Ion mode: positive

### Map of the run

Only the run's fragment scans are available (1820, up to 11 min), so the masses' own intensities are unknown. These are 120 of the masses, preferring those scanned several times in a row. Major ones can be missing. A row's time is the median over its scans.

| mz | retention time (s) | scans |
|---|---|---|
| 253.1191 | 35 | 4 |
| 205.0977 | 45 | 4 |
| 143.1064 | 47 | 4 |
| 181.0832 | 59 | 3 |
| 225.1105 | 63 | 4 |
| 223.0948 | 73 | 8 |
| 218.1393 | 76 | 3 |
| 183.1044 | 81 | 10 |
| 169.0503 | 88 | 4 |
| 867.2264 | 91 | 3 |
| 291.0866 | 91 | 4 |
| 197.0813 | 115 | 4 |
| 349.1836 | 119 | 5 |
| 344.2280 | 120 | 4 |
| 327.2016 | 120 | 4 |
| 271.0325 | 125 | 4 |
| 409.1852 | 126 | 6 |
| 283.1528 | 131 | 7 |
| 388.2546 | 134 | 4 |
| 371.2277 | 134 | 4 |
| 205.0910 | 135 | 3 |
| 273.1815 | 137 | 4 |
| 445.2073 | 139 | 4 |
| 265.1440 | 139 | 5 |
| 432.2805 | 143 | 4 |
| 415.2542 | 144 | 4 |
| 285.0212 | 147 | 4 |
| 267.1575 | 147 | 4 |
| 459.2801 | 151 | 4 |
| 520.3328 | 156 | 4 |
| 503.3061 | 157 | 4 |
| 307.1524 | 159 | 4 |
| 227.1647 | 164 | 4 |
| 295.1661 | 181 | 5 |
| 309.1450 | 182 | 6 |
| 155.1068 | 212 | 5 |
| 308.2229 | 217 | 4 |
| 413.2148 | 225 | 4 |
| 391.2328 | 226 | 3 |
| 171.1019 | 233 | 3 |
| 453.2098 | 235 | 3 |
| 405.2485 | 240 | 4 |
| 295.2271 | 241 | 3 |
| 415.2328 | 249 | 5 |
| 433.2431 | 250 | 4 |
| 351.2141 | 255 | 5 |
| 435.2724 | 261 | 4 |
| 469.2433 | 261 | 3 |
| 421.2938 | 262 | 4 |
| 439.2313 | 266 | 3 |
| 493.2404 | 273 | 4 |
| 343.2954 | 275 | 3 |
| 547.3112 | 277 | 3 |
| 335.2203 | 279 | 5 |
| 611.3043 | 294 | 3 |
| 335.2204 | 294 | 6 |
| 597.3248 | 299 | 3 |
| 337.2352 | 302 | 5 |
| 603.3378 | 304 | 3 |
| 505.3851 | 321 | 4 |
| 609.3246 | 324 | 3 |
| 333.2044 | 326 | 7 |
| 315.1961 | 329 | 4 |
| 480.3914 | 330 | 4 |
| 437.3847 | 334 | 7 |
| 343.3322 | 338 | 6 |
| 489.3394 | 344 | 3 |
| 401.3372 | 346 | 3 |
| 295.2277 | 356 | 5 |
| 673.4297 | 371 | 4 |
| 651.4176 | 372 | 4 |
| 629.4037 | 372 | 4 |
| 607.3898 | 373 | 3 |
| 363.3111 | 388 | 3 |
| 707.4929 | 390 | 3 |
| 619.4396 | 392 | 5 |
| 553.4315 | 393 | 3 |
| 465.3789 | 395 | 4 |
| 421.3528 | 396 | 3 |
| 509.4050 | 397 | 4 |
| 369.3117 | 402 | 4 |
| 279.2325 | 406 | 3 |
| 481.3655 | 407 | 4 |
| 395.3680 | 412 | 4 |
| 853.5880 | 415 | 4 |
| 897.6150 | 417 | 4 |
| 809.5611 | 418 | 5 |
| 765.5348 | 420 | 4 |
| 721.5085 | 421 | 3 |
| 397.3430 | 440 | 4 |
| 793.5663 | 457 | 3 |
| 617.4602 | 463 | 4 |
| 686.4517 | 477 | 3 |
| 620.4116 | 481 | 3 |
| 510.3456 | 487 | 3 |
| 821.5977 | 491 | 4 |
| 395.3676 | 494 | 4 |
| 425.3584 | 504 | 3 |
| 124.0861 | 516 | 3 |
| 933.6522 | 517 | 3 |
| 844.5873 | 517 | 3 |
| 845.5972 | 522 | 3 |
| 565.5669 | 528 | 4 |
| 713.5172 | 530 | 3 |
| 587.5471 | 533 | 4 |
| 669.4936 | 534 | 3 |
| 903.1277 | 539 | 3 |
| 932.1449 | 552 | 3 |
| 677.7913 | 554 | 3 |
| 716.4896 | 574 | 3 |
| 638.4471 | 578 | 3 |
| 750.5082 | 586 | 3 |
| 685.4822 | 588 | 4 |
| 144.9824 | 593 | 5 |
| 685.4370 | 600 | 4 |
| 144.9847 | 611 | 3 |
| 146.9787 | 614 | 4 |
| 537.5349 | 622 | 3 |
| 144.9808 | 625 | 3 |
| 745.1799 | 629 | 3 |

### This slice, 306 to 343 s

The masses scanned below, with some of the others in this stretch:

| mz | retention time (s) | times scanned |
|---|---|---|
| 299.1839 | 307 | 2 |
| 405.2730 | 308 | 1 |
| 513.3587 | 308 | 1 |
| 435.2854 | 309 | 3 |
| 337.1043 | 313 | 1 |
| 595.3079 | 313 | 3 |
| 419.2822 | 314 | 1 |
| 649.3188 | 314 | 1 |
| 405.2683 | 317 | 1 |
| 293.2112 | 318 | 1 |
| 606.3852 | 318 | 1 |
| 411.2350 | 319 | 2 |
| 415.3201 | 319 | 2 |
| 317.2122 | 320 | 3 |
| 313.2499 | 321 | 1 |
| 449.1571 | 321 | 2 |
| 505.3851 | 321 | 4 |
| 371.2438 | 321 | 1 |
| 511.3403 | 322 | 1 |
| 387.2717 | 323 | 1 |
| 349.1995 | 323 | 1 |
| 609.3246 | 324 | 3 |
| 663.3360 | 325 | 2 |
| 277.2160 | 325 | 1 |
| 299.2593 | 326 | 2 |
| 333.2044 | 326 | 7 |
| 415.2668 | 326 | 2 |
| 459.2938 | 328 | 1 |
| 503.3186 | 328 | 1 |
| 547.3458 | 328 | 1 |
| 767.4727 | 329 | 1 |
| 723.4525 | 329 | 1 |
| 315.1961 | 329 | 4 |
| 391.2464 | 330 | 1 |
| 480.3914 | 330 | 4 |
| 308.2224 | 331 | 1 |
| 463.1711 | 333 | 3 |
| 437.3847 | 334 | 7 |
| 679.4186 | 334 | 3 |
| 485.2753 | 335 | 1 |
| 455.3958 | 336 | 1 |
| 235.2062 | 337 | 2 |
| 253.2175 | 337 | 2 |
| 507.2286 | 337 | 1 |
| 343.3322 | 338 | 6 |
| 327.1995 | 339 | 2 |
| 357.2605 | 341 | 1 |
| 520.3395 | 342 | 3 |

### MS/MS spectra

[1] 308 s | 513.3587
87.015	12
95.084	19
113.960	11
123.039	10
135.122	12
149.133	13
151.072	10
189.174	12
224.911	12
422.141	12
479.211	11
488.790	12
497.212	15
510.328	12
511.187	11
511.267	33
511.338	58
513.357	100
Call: Low-mass fragments fit 149.133 C11H17+. No confident formula. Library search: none.

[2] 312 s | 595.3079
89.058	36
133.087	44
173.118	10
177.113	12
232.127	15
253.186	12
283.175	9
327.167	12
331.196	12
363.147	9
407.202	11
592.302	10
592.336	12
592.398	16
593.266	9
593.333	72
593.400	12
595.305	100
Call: Low-mass fragments fit 133.087 C6H13O3+. Possible markers: 133.087 (polyethylene glycol unit). No confident formula. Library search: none.

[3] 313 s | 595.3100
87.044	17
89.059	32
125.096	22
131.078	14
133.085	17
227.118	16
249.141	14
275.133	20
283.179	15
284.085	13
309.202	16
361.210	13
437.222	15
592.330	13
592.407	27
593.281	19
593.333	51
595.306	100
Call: Low-mass fragments fit 125.096 C8H13O+, 87.044 C4H7O2+. No confident formula. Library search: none.

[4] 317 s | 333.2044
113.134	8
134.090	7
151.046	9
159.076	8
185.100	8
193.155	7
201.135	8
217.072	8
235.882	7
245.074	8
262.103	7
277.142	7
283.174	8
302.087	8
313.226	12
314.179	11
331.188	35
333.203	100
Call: Neutral losses: C4H8 to 277.142. No confident formula. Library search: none.

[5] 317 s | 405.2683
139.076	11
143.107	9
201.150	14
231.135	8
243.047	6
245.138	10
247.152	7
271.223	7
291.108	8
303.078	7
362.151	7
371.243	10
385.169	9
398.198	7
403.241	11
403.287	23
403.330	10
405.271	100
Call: Low-mass fragments fit 143.107 C8H15O2+, 139.076 C8H11O2+. No confident formula. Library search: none.

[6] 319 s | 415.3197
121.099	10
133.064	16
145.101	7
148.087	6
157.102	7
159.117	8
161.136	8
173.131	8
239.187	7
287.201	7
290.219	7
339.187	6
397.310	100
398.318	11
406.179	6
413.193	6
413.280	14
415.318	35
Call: Ion C27H43O3+, likely [M+H]+ of C27H42O3; structure open.
Fragment ions:
- m/z 133.064 C9H9O+
- m/z 145.101 C11H13+
- m/z 157.102 C12H13+
- m/z 159.117 C12H15+
- m/z 287.201 C19H27O2+
- m/z 397.310 C27H41O2+
- m/z 398.318 C27H42O2+•
- m/z 415.318 precursor

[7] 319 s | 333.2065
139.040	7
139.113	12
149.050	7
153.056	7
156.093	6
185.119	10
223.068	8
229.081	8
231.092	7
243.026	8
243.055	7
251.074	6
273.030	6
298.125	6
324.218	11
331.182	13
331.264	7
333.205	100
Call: Tentative composition C20H29O4+. This scan alone may not settle the call.

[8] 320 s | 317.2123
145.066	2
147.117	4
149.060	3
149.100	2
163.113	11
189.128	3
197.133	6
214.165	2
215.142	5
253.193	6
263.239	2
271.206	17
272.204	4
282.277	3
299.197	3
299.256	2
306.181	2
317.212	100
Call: Ion C20H29O3+, likely [M+H]+ of C20H28O3; structure open.

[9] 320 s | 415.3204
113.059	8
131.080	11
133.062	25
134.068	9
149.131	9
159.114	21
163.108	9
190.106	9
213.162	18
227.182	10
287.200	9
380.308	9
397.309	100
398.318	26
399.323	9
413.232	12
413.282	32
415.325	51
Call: Neutral losses: H2O to 397.309. Low-mass fragments fit 163.108 C6H15N2O3+. No confident formula. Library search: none.

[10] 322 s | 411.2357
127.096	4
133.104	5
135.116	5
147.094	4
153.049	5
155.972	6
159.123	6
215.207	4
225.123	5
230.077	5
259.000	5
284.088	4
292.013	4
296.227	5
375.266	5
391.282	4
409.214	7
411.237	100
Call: Tentative composition C22H35O7+. This scan alone may not settle the call.

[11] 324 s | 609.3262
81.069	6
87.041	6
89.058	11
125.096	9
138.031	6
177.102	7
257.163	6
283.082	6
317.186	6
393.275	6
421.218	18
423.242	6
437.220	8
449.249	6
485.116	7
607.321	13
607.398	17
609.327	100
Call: Tentative composition C30H50NaO11+. This ion alone may not settle the call.

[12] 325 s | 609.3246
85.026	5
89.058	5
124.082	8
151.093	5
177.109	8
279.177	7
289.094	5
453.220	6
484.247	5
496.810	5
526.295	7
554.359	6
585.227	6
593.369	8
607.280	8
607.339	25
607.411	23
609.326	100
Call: Tentative composition C30H50NaO11+. This ion alone may not settle the call.

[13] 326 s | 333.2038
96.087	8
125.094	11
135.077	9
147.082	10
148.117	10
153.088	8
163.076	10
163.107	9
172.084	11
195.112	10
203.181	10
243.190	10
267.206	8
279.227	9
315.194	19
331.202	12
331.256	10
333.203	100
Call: Ion formula C18H30NaO4+; adduct and structure open. This ion alone may not settle the call.

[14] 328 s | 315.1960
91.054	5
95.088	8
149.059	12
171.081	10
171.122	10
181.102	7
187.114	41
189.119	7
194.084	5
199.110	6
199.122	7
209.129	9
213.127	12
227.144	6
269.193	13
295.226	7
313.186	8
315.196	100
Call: Ion formula C20H27O3+; adduct and structure open.

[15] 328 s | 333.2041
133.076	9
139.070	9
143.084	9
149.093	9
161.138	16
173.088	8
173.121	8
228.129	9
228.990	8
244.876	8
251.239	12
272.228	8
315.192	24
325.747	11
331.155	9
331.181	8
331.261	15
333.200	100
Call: Low-mass fragments fit 133.076 C8H9N2+. No confident formula. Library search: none.

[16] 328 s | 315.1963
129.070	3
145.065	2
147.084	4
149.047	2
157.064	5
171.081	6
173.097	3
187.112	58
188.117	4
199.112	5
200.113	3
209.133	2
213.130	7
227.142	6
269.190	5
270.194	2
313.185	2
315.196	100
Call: Tentatively CC(C)c1ccc2c(c1)C(=O)CC1C(C)(C(=O)O)CCCC21C or a related isomer (C20H26O3, [M+H]+). This scan alone may not settle the call.
Possible structures for C20H26O3 [M+H]+ (probability):
- 0.40 CC(C)c1ccc2c(c1)C(=O)CC1C(C)(C(=O)O)CCCC21C
- 0.05 CC(C)c1ccc2c(c1)C(=O)C(O)C1C(C)(C=O)CCCC21C
- 0.55 not listed
Fragment ions:
- m/z 129.070 C10H9+
- m/z 157.064 C11H9O+
- m/z 171.081 C12H11O+
- m/z 173.097 C12H13O+
- m/z 187.112 C13H15O+
- m/z 199.112 C14H15O+
- m/z 269.190 C19H25O+
- m/z 315.196 precursor

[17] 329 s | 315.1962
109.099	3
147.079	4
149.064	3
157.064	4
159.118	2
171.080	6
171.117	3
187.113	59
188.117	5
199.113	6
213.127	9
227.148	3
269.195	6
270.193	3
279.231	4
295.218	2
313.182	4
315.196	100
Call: Tentatively CC(C)c1ccc2c(c1)C(=O)CC1C(C)(C(=O)O)CCCC21C or a related isomer (C20H26O3, [M+H]+). This scan alone may not settle the call.
Possible structures for C20H26O3 [M+H]+ (probability):
- 0.39 CC(C)c1ccc2c(c1)C(=O)CC1C(C)(C(=O)O)CCCC21C
- 0.06 CC(C)c1ccc2c(c1)C(=O)C(O)C1C(C)(C=O)CCCC21C
- 0.55 not listed
Fragment ions:
- m/z 157.064 C11H9O+
- m/z 171.080 C12H11O+
- m/z 171.117 C13H15+
- m/z 187.113 C13H15O+
- m/z 199.113 C14H15O+
- m/z 213.127 C15H17O+
- m/z 315.196 precursor

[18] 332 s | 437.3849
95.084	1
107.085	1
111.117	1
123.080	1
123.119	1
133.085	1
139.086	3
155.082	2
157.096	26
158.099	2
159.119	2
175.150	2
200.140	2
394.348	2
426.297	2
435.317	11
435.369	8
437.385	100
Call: Low-mass fragments fit 155.082 C7H11N2O2+, 111.117 C8H15+. No confident formula. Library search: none.

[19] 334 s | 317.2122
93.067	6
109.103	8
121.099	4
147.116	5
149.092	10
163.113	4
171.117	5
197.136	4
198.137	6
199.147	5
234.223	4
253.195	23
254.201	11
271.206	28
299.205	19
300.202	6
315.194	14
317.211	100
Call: Ion formula C20H29O3+; adduct and structure open.

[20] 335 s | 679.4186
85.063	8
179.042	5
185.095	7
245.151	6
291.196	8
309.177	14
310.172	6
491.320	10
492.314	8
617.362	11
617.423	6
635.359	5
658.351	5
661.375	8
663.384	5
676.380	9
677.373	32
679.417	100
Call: Tentative composition C39H60NaO8+. This scan alone may not settle the call.

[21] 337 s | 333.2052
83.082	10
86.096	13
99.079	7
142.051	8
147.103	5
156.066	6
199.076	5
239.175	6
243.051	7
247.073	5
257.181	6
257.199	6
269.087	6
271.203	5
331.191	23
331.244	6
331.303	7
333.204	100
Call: Low-mass fragments fit 86.096 C5H12N+. Possible markers: 86.096 (leucine or isoleucine immonium). No confident formula. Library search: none.

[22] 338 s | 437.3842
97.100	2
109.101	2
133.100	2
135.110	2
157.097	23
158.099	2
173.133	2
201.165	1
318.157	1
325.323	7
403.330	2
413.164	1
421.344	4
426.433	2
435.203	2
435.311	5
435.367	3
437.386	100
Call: Low-mass fragments fit 173.133 C13H17+, 109.101 C8H13+. No confident formula. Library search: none.

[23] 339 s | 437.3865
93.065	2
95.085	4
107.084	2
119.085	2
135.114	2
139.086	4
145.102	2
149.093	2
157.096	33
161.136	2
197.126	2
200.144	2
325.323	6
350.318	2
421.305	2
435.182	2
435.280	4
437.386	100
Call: Tentative composition C28H50N2Na+.

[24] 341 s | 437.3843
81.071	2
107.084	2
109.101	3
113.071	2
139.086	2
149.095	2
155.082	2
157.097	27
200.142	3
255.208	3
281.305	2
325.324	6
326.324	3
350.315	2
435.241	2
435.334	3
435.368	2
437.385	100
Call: Low-mass fragments fit 157.097 C7H13N2O2+, 113.071 C5H9N2O+, 109.101 C8H13+, 81.071 C6H9+. Formula candidates: C25H49N4O2+ 0.11. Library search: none.

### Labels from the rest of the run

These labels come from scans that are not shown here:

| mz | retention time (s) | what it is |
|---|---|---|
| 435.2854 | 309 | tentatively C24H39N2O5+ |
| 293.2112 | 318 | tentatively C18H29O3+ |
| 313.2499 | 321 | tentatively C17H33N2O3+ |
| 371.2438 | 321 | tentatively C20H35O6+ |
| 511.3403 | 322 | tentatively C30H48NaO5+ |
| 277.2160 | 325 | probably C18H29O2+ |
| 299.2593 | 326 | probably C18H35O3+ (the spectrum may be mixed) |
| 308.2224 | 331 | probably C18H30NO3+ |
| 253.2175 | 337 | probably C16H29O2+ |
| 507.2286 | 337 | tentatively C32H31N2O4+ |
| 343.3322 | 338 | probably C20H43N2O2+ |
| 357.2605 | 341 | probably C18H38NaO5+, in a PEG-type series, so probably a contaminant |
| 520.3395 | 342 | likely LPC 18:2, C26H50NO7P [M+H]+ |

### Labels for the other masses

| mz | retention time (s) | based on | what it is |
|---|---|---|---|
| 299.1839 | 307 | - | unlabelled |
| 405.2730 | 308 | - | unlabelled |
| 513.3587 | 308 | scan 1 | unlabelled |
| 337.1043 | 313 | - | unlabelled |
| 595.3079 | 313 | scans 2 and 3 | unlabelled |
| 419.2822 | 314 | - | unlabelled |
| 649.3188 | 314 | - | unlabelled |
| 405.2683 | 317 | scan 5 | unlabelled |
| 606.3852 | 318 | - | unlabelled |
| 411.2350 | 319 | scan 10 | tentatively C22H35O7+ |
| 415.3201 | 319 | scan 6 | probably C27H42O3 [M+H]+ |
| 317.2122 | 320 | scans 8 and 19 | probably C20H28O3 [M+H]+ |
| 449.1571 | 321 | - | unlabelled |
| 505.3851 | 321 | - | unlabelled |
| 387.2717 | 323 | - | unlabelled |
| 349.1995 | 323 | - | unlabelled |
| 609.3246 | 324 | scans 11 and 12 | tentatively C30H50NaO11+ |
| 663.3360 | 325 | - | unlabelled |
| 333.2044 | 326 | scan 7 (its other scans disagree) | tentatively C20H29O4+ |
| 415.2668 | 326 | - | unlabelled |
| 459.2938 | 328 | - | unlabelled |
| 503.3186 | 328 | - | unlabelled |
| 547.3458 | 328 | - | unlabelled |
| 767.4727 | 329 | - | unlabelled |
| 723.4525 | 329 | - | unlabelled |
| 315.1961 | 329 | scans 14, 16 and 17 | tentatively CC(C)c1ccc2c(c1)C(=O)CC1C(C)(C(=O)O)CCCC21C or an isomer, C20H26O3 [M+H]+ |
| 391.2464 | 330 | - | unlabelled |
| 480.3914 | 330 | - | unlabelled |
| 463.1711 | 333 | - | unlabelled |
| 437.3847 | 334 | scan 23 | tentatively C28H50N2Na+ |
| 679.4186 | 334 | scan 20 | tentatively C39H60NaO8+ |
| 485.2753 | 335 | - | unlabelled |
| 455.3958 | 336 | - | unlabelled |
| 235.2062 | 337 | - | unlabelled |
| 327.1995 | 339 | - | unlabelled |